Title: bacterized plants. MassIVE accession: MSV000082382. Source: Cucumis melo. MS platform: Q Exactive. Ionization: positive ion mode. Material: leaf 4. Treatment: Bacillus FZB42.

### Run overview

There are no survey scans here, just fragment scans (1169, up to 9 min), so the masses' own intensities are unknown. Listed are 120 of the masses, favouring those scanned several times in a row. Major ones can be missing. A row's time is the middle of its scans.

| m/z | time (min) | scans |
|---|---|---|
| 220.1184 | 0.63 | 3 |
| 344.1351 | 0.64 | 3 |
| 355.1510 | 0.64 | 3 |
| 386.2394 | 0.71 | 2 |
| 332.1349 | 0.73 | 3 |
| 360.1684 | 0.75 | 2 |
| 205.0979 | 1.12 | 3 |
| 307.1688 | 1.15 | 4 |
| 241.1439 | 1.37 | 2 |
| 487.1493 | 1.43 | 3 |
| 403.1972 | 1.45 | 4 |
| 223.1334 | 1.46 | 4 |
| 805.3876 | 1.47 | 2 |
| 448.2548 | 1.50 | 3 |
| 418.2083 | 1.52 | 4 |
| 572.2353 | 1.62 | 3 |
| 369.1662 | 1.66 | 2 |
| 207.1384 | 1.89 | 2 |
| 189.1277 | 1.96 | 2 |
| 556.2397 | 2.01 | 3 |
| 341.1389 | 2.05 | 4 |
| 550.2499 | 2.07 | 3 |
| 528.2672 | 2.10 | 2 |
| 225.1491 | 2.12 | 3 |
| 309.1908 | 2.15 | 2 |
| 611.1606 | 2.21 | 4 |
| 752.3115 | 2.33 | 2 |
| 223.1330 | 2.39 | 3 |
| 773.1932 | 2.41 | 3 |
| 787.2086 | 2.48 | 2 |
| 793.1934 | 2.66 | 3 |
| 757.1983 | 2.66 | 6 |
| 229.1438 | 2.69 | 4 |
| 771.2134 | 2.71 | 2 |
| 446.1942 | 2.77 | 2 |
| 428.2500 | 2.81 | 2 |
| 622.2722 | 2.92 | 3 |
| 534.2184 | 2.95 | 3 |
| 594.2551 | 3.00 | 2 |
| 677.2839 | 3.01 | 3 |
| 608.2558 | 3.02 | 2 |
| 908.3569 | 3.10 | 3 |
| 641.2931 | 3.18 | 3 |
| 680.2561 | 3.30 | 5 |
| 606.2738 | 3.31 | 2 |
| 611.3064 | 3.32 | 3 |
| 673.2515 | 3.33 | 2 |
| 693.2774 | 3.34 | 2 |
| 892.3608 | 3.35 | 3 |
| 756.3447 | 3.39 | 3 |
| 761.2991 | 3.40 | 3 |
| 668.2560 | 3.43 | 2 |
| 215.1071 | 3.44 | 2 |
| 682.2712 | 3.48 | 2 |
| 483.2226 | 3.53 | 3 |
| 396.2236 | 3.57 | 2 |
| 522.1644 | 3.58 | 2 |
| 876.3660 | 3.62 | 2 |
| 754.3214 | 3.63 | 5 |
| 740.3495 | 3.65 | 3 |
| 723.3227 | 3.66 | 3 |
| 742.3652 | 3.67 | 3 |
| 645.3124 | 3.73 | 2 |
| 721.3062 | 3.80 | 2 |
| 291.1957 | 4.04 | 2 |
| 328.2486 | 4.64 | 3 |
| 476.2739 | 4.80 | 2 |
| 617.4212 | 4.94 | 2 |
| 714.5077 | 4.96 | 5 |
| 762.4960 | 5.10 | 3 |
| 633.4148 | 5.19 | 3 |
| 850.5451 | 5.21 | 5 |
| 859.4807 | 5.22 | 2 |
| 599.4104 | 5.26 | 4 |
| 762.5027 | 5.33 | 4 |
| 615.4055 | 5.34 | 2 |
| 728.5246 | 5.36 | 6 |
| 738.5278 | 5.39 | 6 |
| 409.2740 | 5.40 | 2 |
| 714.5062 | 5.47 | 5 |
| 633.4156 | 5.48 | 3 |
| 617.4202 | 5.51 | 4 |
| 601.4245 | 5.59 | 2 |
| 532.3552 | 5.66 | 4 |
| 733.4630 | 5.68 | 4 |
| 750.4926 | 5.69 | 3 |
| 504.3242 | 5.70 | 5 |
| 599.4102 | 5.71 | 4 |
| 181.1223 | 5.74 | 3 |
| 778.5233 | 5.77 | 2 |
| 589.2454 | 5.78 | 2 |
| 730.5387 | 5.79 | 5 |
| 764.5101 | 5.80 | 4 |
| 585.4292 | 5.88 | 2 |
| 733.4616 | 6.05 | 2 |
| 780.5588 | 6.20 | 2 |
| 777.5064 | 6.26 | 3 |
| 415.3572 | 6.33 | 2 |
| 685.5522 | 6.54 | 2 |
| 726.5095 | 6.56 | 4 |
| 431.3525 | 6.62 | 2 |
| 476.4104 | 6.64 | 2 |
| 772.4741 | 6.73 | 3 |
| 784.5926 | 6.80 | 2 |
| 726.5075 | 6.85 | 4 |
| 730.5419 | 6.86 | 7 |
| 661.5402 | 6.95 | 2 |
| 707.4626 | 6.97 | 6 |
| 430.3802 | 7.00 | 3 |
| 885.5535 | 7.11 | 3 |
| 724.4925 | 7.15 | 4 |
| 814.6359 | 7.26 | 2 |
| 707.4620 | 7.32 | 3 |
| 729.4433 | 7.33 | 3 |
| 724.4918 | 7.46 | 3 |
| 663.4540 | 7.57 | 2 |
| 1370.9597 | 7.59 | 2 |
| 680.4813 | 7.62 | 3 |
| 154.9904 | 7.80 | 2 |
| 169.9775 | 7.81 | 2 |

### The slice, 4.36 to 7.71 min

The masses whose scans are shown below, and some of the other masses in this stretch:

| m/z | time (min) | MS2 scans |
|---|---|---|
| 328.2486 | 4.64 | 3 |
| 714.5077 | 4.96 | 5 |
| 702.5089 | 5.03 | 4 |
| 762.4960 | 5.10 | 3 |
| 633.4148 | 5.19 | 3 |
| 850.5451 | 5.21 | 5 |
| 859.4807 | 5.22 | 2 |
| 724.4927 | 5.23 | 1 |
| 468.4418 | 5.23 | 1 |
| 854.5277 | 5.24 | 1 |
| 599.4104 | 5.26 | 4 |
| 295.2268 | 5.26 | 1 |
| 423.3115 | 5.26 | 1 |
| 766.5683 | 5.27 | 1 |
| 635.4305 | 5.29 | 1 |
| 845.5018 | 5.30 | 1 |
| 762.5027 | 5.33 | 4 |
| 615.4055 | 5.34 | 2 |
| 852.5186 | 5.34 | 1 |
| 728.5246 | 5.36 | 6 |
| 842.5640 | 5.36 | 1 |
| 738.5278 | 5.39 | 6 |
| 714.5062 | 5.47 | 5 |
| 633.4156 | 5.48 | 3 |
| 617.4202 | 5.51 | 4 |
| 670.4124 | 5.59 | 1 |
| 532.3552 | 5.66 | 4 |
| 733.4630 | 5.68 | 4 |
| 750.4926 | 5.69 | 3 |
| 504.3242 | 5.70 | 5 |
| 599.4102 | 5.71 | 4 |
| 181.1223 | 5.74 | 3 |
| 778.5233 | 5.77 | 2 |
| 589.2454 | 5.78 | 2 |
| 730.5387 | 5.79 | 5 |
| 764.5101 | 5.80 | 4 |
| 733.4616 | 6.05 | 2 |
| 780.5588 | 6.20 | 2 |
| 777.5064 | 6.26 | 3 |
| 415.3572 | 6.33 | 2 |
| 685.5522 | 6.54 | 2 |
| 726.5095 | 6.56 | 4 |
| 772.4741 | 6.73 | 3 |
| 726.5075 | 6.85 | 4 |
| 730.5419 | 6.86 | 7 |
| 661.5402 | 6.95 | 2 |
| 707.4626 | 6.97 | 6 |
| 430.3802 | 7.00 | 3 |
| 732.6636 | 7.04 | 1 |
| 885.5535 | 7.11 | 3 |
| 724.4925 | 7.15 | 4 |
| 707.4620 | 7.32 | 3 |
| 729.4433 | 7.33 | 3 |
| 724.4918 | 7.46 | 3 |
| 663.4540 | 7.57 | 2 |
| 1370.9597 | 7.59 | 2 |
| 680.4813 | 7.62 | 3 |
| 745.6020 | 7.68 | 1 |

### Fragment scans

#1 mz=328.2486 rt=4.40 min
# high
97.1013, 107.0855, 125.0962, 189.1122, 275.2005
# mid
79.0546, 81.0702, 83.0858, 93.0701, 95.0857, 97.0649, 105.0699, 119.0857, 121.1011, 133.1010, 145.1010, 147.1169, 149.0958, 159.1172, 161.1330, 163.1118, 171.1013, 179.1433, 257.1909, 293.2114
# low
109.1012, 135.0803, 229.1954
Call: Composition C18H34NO4+; not identified further. (p = 1.00).
Peaks: 79.0546 = C6H7+ | 81.0702 = C6H9+ | 83.0858 = C6H11+ | 93.0701 = C7H9+ | 95.0857 = C7H11+ | 97.0649 = C6H9O+ | 97.1013 = C7H13+ | 105.0699 = C8H9+ | 107.0855 = C8H11+ | 109.1012 = C8H13+ | 119.0857 = C9H11+ | 121.1011 = C9H13+ | 125.0962 = C8H13O+ | 133.1010 = C10H13+ | 135.0803 = C9H11O+ | 145.1010 = C11H13+ | 147.1169 = C11H15+ | 149.0958 = C10H13O+ | 159.1172 = C12H15+ | 161.1330 = C12H17+ | 163.1118 = C11H15O+ | 171.1013 = C9H15O3+ | 179.1433 = C12H19O+ | 189.1122 = C9H17O4+ | 229.1954 = C17H25+ | 257.1909 = C18H25O+ | 275.2005 = C18H27O2+ (2 H2O + NH3 lost) | 293.2114 = C18H29O3+ (H2O + NH3 lost)

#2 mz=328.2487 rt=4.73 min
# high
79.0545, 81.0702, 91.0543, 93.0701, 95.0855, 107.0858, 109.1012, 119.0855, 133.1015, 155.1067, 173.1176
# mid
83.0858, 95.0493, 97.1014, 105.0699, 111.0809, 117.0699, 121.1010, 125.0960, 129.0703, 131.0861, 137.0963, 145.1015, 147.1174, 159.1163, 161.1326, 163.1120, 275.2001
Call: Composition C18H34NO4+; not identified further. (p = 1.00).
Peaks: 79.0545 = C6H7+ | 81.0702 = C6H9+ | 83.0858 = C6H11+ | 91.0543 = C7H7+ | 93.0701 = C7H9+ | 95.0493 = C6H7O+ | 95.0855 = C7H11+ | 97.1014 = C7H13+ | 105.0699 = C8H9+ | 107.0858 = C8H11+ | 109.1012 = C8H13+ | 111.0809 = C7H11O+ | 117.0699 = C9H9+ | 119.0855 = C9H11+ | 121.1010 = C9H13+ | 125.0960 = C8H13O+ | 129.0703 = C10H9+ | 131.0861 = C10H11+ | 133.1015 = C10H13+ | 137.0963 = C9H13O+ | 145.1015 = C11H13+ | 147.1174 = C11H15+ | 155.1067 = C9H15O2+ | 159.1163 = C12H15+ | 161.1326 = C12H17+ | 163.1120 = C11H15O+ | 173.1176 = C9H17O3+ | 275.2001 = C18H27O2+ (2 H2O + NH3 lost)

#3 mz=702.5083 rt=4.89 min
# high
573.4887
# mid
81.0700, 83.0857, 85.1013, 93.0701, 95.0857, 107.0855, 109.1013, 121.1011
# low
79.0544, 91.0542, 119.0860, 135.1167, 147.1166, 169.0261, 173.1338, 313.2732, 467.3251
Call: Composition C38H73NO8P+; not identified further. (p = 0.99).
Peaks: 79.0544 = C6H7+ | 81.0700 = C6H9+ | 83.0857 = C6H11+ | 85.1013 = C6H13+ | 93.0701 = C7H9+ | 95.0857 = C7H11+ | 107.0855 = C8H11+ | 109.1013 = C8H13+ | 121.1011 = C9H13+ | 169.0261 = C4H10O5P+ | 573.4887 = C37H65O4+

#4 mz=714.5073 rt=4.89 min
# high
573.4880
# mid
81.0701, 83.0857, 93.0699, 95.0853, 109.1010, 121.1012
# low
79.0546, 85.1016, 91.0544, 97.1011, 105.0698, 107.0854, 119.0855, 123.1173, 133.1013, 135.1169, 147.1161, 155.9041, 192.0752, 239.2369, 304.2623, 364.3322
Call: Fragments are those of a phosphatidylethanolamine. Mass fits PE 34:3, C39H72NO8P, as [M+H]+. Only the total of carbons and double bonds is known.
Peaks: 79.0546 = C6H7+ | 81.0701 = C6H9+ | 83.0857 = C6H11+ | 93.0699 = C7H9+ | 95.0853 = C7H11+ | 97.1011 = C7H13+ | 107.0854 = C8H11+ | 109.1010 = C8H13+ | 121.1012 = C9H13+ | 573.4880 = C37H65O4+

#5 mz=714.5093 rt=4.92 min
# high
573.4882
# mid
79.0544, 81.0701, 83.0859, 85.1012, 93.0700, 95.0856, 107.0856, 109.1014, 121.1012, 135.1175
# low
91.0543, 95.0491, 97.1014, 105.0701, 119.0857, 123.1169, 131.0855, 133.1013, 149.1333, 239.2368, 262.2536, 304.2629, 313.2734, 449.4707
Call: Level 3: PE 34:3 | C39H72NO8P | [M+H]+.
Peaks: 79.0544 = C6H7+ | 81.0701 = C6H9+ | 83.0859 = C6H11+ | 85.1012 = C6H13+ | 93.0700 = C7H9+ | 95.0856 = C7H11+ | 107.0856 = C8H11+ | 109.1014 = C8H13+ | 121.1012 = C9H13+ | 135.1175 = C10H15+ | 573.4882 = C37H65O4+

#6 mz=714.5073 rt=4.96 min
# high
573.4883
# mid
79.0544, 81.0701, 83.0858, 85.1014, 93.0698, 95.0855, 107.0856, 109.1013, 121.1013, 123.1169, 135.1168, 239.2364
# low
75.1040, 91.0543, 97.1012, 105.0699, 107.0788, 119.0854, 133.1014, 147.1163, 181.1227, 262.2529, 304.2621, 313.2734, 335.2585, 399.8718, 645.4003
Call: phosphatidylethanolamine; PE 34:3; C39H72NO8P; [M+H]+.
Peaks: 79.0544 = C6H7+ | 81.0701 = C6H9+ | 83.0858 = C6H11+ | 85.1014 = C6H13+ | 93.0698 = C7H9+ | 95.0855 = C7H11+ | 107.0856 = C8H11+ | 109.1013 = C8H13+ | 121.1013 = C9H13+ | 123.1169 = C9H15+ | 135.1168 = C10H15+ | 239.2364 = C16H31O+ | 573.4883 = C37H65O4+

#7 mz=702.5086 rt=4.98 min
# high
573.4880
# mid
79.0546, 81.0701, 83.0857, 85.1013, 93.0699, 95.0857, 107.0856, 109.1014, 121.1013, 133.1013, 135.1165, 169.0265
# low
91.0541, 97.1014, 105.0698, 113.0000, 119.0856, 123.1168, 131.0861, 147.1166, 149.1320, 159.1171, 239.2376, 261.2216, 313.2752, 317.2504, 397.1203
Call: Composition C38H73NO8P+; not identified further. (p = 0.99). Class: Glycerophospholipids.
Peaks: 79.0546 = C6H7+ | 81.0701 = C6H9+ | 83.0857 = C6H11+ | 85.1013 = C6H13+ | 93.0699 = C7H9+ | 95.0857 = C7H11+ | 105.0698 = C8H9+ | 107.0856 = C8H11+ | 109.1014 = C8H13+ | 119.0856 = C9H11+ | 121.1013 = C9H13+ | 123.1168 = C9H15+ | 133.1013 = C10H13+ | 135.1165 = C10H15+ | 169.0265 = C4H10O5P+ | 573.4880 = C37H65O4+

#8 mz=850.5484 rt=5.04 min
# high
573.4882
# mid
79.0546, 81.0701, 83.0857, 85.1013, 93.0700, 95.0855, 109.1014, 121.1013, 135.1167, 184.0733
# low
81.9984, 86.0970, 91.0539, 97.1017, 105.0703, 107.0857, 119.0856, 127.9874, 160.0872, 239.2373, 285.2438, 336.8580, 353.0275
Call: PI 34:3, C43H77O13P, [M+NH4]+; phosphatidylinositol by its class-specific fragments. Sum composition; the individual chains are not resolved.
Peaks: 79.0546 = C6H7+ | 81.0701 = C6H9+ | 83.0857 = C6H11+ | 85.1013 = C6H13+ | 93.0700 = C7H9+ | 95.0855 = C7H11+ | 109.1014 = C8H13+ | 121.1013 = C9H13+ | 135.1167 = C10H15+ | 573.4882 = C37H65O4+

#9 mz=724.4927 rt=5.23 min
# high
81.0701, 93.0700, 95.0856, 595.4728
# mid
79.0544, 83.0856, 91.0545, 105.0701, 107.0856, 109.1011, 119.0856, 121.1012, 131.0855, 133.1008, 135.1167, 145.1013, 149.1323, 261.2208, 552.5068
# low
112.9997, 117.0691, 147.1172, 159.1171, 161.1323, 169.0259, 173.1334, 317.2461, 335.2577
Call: Tentative composition C40H71NO8P+. (p = 0.86).
Peaks: 79.0544 = C6H7+ | 81.0701 = C6H9+ | 83.0856 = C6H11+ | 91.0545 = C7H7+ | 93.0700 = C7H9+ | 95.0856 = C7H11+ | 105.0701 = C8H9+ | 107.0856 = C8H11+ | 109.1011 = C8H13+ | 119.0856 = C9H11+ | 121.1012 = C9H13+ | 131.0855 = C10H11+ | 133.1008 = C10H13+ | 135.1167 = C10H15+ | 145.1013 = C11H13+ | 149.1323 = C11H17+ | 169.0259 = C4H10O5P+ | 261.2208 = C18H29O+ | 335.2577 = C21H35O3+

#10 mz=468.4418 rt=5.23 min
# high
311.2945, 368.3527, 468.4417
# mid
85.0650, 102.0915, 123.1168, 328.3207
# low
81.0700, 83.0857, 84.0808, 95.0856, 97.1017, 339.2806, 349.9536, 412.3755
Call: Likely CCCCCCCCCCCCCCCCCC(=O)OCCN1C(C)(C)CC(O)CC1(C)C or a close isomer (C29H57NO3, [M+H]+). (p = 0.71). Class: Fatty Acyls.
Peaks: 81.0700 = C6H9+ | 83.0857 = C6H11+ | 84.0808 = C5H10N+ | 85.0650 = C5H9O+ | 102.0915 = C5H12NO+ | 123.1168 = C9H15+ | 311.2945 = C20H39O2+ | 328.3207 = C20H42NO2+ | 368.3527 = C23H46NO2+ | 468.4417 = C29H58NO3+ (precursor)

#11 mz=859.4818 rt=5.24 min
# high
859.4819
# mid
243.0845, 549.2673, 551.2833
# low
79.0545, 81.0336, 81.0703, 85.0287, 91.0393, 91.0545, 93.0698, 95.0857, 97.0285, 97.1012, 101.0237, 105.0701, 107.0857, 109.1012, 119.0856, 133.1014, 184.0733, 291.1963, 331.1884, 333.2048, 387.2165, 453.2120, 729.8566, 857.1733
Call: Low-mass fragments fit 133.1014 C10H13+, 119.0856 C9H11+, 109.1012 C8H13+, 107.0857 C8H11+, 97.0285 C5H5O2+, 95.0857 C7H11+, 93.0698 C7H9+, 91.0545 C7H7+, 91.0393 C3H7O3+, 85.0287 C4H5O2+, 81.0703 C6H9+, 79.0545 C6H7+.

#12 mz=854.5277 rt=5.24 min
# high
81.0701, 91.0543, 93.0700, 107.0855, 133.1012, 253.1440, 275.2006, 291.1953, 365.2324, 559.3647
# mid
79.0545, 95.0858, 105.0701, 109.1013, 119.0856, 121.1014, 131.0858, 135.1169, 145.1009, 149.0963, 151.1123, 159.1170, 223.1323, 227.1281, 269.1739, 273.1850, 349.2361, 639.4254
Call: Tentative composition C45H76NO14+. This ion alone may not settle the call. (p = 0.63).
Peaks: 79.0545 = C6H7+ | 81.0701 = C6H9+ | 91.0543 = C7H7+ | 93.0700 = C7H9+ | 95.0858 = C7H11+ | 105.0701 = C8H9+ | 107.0855 = C8H11+ | 109.1013 = C8H13+ | 119.0856 = C9H11+ | 121.1014 = C9H13+ | 131.0858 = C10H11+ | 133.1012 = C10H13+ | 135.1169 = C10H15+ | 145.1009 = C11H13+ | 149.0963 = C10H13O+ | 151.1123 = C10H15O+ | 159.1170 = C12H15+ | 223.1323 = C13H19O3+ | 227.1281 = C12H19O4+ | 253.1440 = C14H21O4+ | 269.1739 = C15H25O4+ | 273.1850 = C18H25O2+ | 275.2006 = C18H27O2+ | 291.1953 = C18H27O3+ | 349.2361 = C21H33O4+ | 365.2324 = C21H33O5+ | 559.3647 = C33H51O7+

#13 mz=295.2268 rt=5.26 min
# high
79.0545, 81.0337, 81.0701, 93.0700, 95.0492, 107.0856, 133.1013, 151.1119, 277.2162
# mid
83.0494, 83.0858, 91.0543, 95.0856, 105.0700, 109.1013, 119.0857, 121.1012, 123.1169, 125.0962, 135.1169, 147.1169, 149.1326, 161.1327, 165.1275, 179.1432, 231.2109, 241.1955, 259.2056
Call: Ion C18H31O3+, likely [M+H]+ of C18H30O3; structure open. (p = 0.98). Class: Fatty Acyls.
Peaks: 79.0545 = C6H7+ | 81.0337 = C5H5O+ | 81.0701 = C6H9+ | 83.0494 = C5H7O+ | 83.0858 = C6H11+ | 91.0543 = C7H7+ | 93.0700 = C7H9+ | 95.0492 = C6H7O+ | 95.0856 = C7H11+ | 105.0700 = C8H9+ | 107.0856 = C8H11+ | 109.1013 = C8H13+ | 119.0857 = C9H11+ | 121.1012 = C9H13+ | 123.1169 = C9H15+ | 125.0962 = C8H13O+ | 133.1013 = C10H13+ | 135.1169 = C10H15+ | 147.1169 = C11H15+ | 149.1326 = C11H17+ | 151.1119 = C10H15O+ | 161.1327 = C12H17+ | 165.1275 = C11H17O+ | 179.1432 = C12H19O+ | 231.2109 = C17H27+ (CH2O2 + H2O lost) | 241.1955 = C18H25+ (3 H2O lost) | 259.2056 = C18H27O+ (2 H2O lost) | 277.2162 = C18H29O2+ (H2O lost)

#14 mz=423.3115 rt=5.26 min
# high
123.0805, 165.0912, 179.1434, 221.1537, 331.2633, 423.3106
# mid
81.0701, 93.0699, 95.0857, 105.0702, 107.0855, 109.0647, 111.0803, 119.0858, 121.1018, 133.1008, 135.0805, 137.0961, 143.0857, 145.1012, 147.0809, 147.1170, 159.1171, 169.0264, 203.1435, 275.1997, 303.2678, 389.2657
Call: Composition C25H43O5+; not identified further. This scan alone may not settle the call. (p = 0.94).
Peaks: 81.0701 = C6H9+ | 93.0699 = C7H9+ | 95.0857 = C7H11+ | 105.0702 = C8H9+ | 107.0855 = C8H11+ | 109.0647 = C7H9O+ | 111.0803 = C7H11O+ | 119.0858 = C9H11+ | 121.1018 = C9H13+ | 123.0805 = C8H11O+ | 133.1008 = C10H13+ | 135.0805 = C9H11O+ | 137.0961 = C9H13O+ | 143.0857 = C11H11+ | 145.1012 = C11H13+ | 147.0809 = C10H11O+ | 147.1170 = C11H15+ | 159.1171 = C12H15+ | 165.0912 = C10H13O2+ | 179.1434 = C12H19O+ | 203.1435 = C14H19O+ | 221.1537 = C14H21O2+ | 275.1997 = C18H27O2+ | 303.2678 = C21H35O+ | 331.2633 = C22H35O2+ (C3H8O3 lost) | 423.3106 = C25H43O5+ (precursor)

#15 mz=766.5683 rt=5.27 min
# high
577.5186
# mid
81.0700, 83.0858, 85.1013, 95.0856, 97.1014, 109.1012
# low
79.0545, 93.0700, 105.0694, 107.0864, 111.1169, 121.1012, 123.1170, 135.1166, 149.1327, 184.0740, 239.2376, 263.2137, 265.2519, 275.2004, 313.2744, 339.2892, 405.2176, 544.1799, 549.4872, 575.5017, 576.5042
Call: Low-mass fragments fit 109.1012 C8H13+, 97.1014 C7H13+, 95.0856 C7H11+, 85.1013 C6H13+, 83.0858 C6H11+, 81.0700 C6H9+.

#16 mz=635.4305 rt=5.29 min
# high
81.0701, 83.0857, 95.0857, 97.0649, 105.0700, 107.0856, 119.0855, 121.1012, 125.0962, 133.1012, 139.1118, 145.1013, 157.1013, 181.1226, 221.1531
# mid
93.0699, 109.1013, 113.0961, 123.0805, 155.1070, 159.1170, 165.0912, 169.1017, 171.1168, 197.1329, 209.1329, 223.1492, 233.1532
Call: Formula candidates: C40H59O6+, score 0.61. Top candidate: [M+H]+ of C40H58O6. Under C40H59O6+: peaks explained: 233.1532 C15H21O2+, 223.1492 C17H19+, 221.1531 C14H21O2+, 209.1329 C16H17+, 197.1329 C15H17+, 181.1226 C11H17O2+, 171.1168 C13H15+, 169.1017 C13H13+, 165.0912 C10H13O2+, 159.1170 C12H15+, 157.1013 C12H13+, 155.1070 C9H15O2+, 145.1013 C11H13+, 139.1118 C9H15O+, 133.1012 C10H13+, 125.0962 C8H13O+, 123.0805 C8H11O+, 121.1012 C9H13+, 119.0855 C9H11+, 113.0961 C7H13O+, 109.1013 C8H13+, 107.0856 C8H11+, 105.0700 C8H9+, 97.0649 C6H9O+, 95.0857 C7H11+, 93.0699 C7H9+, 83.0857 C6H11+, 81.0701 C6H9+. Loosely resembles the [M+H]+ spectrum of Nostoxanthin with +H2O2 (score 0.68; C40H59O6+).

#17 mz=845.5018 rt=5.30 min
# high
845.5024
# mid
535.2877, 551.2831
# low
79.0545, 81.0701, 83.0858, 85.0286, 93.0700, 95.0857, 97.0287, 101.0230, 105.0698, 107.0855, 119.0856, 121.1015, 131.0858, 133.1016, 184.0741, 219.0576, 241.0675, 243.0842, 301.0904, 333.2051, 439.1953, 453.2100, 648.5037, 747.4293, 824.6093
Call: Tentative composition C45H74NaO13+. This scan alone may not settle the call. (p = 0.72).
Peaks: 79.0545 = C6H7+ | 81.0701 = C6H9+ | 83.0858 = C6H11+ | 85.0286 = C4H5O2+ | 93.0700 = C7H9+ | 95.0857 = C7H11+ | 97.0287 = C5H5O2+ | 101.0230 = C4H5O3+ | 105.0698 = C8H9+ | 107.0855 = C8H11+ | 119.0856 = C9H11+ | 121.1015 = C9H13+ | 131.0858 = C10H11+ | 133.1016 = C10H13+ | 241.0675 = C9H14NaO6+ | 243.0842 = C9H16NaO6+ | 301.0904 = C11H18NaO8+ | 453.2100 = C21H34NaO9+ | 535.2877 = C27H44NaO9+ | 845.5024 = C45H74NaO13+ (precursor)

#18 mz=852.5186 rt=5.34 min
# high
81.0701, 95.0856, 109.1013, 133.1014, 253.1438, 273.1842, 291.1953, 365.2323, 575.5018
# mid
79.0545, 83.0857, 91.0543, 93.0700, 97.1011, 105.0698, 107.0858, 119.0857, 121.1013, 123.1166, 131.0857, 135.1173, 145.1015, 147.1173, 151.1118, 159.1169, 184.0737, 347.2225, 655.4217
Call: Low-mass fragments fit 159.1169 C12H15+, 151.1118 C10H15O+, 147.1173 C11H15+, 145.1015 C11H13+, 135.1173 C10H15+, 133.1014 C10H13+, 131.0857 C10H11+, 123.1166 C9H15+, 121.1013 C9H13+, 119.0857 C9H11+, 109.1013 C8H13+, 107.0858 C8H11+, 105.0698 C8H9+, 97.1011 C7H13+, 95.0856 C7H11+, 93.0700 C7H9+, 91.0543 C7H7+, 83.0857 C6H11+, 81.0701 C6H9+, 79.0545 C6H7+. Commonly read as 91.0543 (benzyl or tropylium), though other structures fit.

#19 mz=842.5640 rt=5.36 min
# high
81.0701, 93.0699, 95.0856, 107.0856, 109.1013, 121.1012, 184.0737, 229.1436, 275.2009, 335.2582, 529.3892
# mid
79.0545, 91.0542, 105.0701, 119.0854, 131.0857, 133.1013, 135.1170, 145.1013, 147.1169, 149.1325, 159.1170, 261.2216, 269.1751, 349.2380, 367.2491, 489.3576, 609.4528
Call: Low-mass fragments fit 159.1170 C12H15+, 149.1325 C11H17+, 147.1169 C11H15+, 145.1013 C11H13+, 135.1170 C10H15+, 133.1013 C10H13+, 131.0857 C10H11+, 121.1012 C9H13+, 119.0854 C9H11+, 109.1013 C8H13+, 107.0856 C8H11+, 105.0701 C8H9+, 95.0856 C7H11+, 93.0699 C7H9+, 91.0542 C7H7+, 81.0701 C6H9+, 79.0545 C6H7+. Commonly read as 91.0542 (benzyl or tropylium), though other structures fit.

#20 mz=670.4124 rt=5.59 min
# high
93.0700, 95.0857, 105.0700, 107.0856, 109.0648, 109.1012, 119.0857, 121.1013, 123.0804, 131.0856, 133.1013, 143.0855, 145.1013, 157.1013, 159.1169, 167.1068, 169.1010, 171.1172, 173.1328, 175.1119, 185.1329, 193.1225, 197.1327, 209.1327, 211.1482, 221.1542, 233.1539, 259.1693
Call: Low-mass fragments fit 173.1328 C13H17+, 171.1172 C13H15+, 169.1010 C13H13+, 159.1169 C12H15+, 157.1013 C12H13+, 145.1013 C11H13+, 143.0855 C11H11+, 133.1013 C10H13+, 131.0856 C10H11+, 123.0804 C8H11O+, 121.1013 C9H13+, 119.0857 C9H11+, 109.1012 C8H13+, 109.0648 C7H9O+, 107.0856 C8H11+, 105.0700 C8H9+, 95.0857 C7H11+, 93.0700 C7H9+. Formula candidates: C42H56NO6+, score 0.11.

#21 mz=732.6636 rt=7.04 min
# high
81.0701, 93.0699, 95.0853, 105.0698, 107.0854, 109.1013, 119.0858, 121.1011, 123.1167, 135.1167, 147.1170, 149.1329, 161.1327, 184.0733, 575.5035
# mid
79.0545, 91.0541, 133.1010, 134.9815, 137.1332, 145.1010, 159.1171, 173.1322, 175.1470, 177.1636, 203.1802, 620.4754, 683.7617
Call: Ion C50H86NO2+, likely [M+NH4]+ of C50H82O2; structure open. (p = 0.74). Class: Prenol lipids.
Peaks: 79.0545 = C6H7+ | 81.0701 = C6H9+ | 91.0541 = C7H7+ | 93.0699 = C7H9+ | 95.0853 = C7H11+ | 105.0698 = C8H9+ | 107.0854 = C8H11+ | 109.1013 = C8H13+ | 119.0858 = C9H11+ | 121.1011 = C9H13+ | 123.1167 = C9H15+ | 133.1010 = C10H13+ | 135.1167 = C10H15+ | 137.1332 = C10H17+ | 145.1010 = C11H13+ | 147.1170 = C11H15+ | 149.1329 = C11H17+ | 159.1171 = C12H15+ | 161.1327 = C12H17+ | 173.1322 = C13H17+ | 177.1636 = C13H21+ | 203.1802 = C15H23+

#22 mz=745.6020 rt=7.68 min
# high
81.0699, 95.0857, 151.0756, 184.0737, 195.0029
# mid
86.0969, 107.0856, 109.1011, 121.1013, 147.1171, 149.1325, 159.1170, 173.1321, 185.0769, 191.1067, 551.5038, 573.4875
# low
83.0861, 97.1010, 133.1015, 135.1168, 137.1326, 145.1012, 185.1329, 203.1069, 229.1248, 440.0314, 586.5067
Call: Low-mass fragments fit 173.1321 C13H17+, 159.1170 C12H15+, 149.1325 C11H17+, 147.1171 C11H15+, 121.1013 C9H13+, 109.1011 C8H13+, 107.0856 C8H11+, 95.0857 C7H11+, 86.0969 C5H12N+, 81.0699 C6H9+.

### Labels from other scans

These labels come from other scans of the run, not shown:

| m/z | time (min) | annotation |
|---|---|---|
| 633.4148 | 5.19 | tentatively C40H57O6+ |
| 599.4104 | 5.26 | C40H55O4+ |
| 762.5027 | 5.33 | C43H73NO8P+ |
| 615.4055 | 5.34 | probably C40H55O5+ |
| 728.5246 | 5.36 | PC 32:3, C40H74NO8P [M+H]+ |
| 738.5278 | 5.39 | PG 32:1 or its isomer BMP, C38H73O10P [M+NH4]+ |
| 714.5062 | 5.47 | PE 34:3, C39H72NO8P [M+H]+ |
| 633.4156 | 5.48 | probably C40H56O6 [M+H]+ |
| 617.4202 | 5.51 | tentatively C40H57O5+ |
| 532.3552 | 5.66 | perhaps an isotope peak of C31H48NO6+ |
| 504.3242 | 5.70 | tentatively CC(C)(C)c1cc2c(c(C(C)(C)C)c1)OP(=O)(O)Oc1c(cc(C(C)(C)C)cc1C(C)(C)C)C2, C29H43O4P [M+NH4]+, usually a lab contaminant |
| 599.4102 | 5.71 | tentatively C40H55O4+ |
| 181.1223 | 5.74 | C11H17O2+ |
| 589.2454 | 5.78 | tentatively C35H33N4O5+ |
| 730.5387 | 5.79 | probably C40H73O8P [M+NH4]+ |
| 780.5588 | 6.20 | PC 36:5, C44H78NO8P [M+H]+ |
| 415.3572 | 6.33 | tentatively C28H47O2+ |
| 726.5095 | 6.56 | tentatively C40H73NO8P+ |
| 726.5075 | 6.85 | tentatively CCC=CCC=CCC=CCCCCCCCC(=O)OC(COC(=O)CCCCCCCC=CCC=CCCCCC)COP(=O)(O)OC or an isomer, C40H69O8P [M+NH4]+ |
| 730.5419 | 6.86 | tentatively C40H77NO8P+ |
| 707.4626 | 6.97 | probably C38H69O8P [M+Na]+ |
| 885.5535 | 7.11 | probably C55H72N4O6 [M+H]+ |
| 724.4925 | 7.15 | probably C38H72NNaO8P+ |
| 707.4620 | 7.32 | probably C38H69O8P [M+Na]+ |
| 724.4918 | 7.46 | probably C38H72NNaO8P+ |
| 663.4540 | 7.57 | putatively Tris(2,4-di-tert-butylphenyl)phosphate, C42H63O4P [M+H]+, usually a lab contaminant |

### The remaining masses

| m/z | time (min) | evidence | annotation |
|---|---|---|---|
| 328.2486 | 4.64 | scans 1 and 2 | C18H34NO4+ |
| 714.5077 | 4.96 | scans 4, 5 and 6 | PE 34:3, C39H72NO8P [M+H]+ |
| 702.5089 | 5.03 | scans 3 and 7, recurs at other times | C38H73NO8P+ (perhaps background, or a peak's tail) |
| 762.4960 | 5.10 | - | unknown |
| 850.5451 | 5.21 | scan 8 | PI 34:3, C43H77O13P [M+NH4]+ |
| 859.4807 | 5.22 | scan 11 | unknown |
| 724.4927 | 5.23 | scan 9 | tentatively C40H71NO8P+ |
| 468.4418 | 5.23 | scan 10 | likely CCCCCCCCCCCCCCCCCC(=O)OCCN1C(C)(C)CC(O)CC1(C)C or an isomer, C29H57NO3 [M+H]+, usually a lab contaminant |
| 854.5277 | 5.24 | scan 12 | tentatively C45H76NO14+ |
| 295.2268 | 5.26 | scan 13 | probably C18H30O3 [M+H]+ |
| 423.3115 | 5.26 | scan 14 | probably C25H43O5+ |
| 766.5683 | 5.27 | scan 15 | unknown |
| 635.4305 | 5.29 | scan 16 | unknown |
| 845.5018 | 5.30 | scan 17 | tentatively C45H74NaO13+ |
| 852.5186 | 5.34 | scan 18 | unknown |
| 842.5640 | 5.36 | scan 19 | unknown |
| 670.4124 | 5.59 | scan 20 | unknown |
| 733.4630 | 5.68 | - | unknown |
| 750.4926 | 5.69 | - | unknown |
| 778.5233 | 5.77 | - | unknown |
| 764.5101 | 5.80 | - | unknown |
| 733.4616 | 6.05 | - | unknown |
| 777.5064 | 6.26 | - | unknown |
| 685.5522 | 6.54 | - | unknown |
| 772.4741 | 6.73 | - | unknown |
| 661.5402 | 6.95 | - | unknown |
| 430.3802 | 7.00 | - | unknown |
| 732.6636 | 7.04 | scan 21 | probably C50H82O2 [M+NH4]+ |
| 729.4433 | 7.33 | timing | probably [M+2Na-H]+ of the molecule that gives 707.4620 (C38H69O8P) |
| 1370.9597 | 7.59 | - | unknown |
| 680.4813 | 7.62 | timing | probably [M+NH4]+ of the molecule that gives 663.4540 (putatively Tris(2,4-di-tert-butylphenyl)phosphate), usually a lab contaminant |
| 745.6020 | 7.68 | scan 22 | unknown |

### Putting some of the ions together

- At 7.32 min, 2 masses probably come from one molecule, C38H69O8P: 707.4620 [M+Na]+ and 729.4433 [M+2Na-H]+.
- At 7.57 min, 2 masses probably come from one molecule, putatively Tris(2,4-di-tert-butylphenyl)phosphate (C42H63O4P), usually a lab contaminant: 663.4540 [M+H]+ and 680.4813 [M+NH4]+.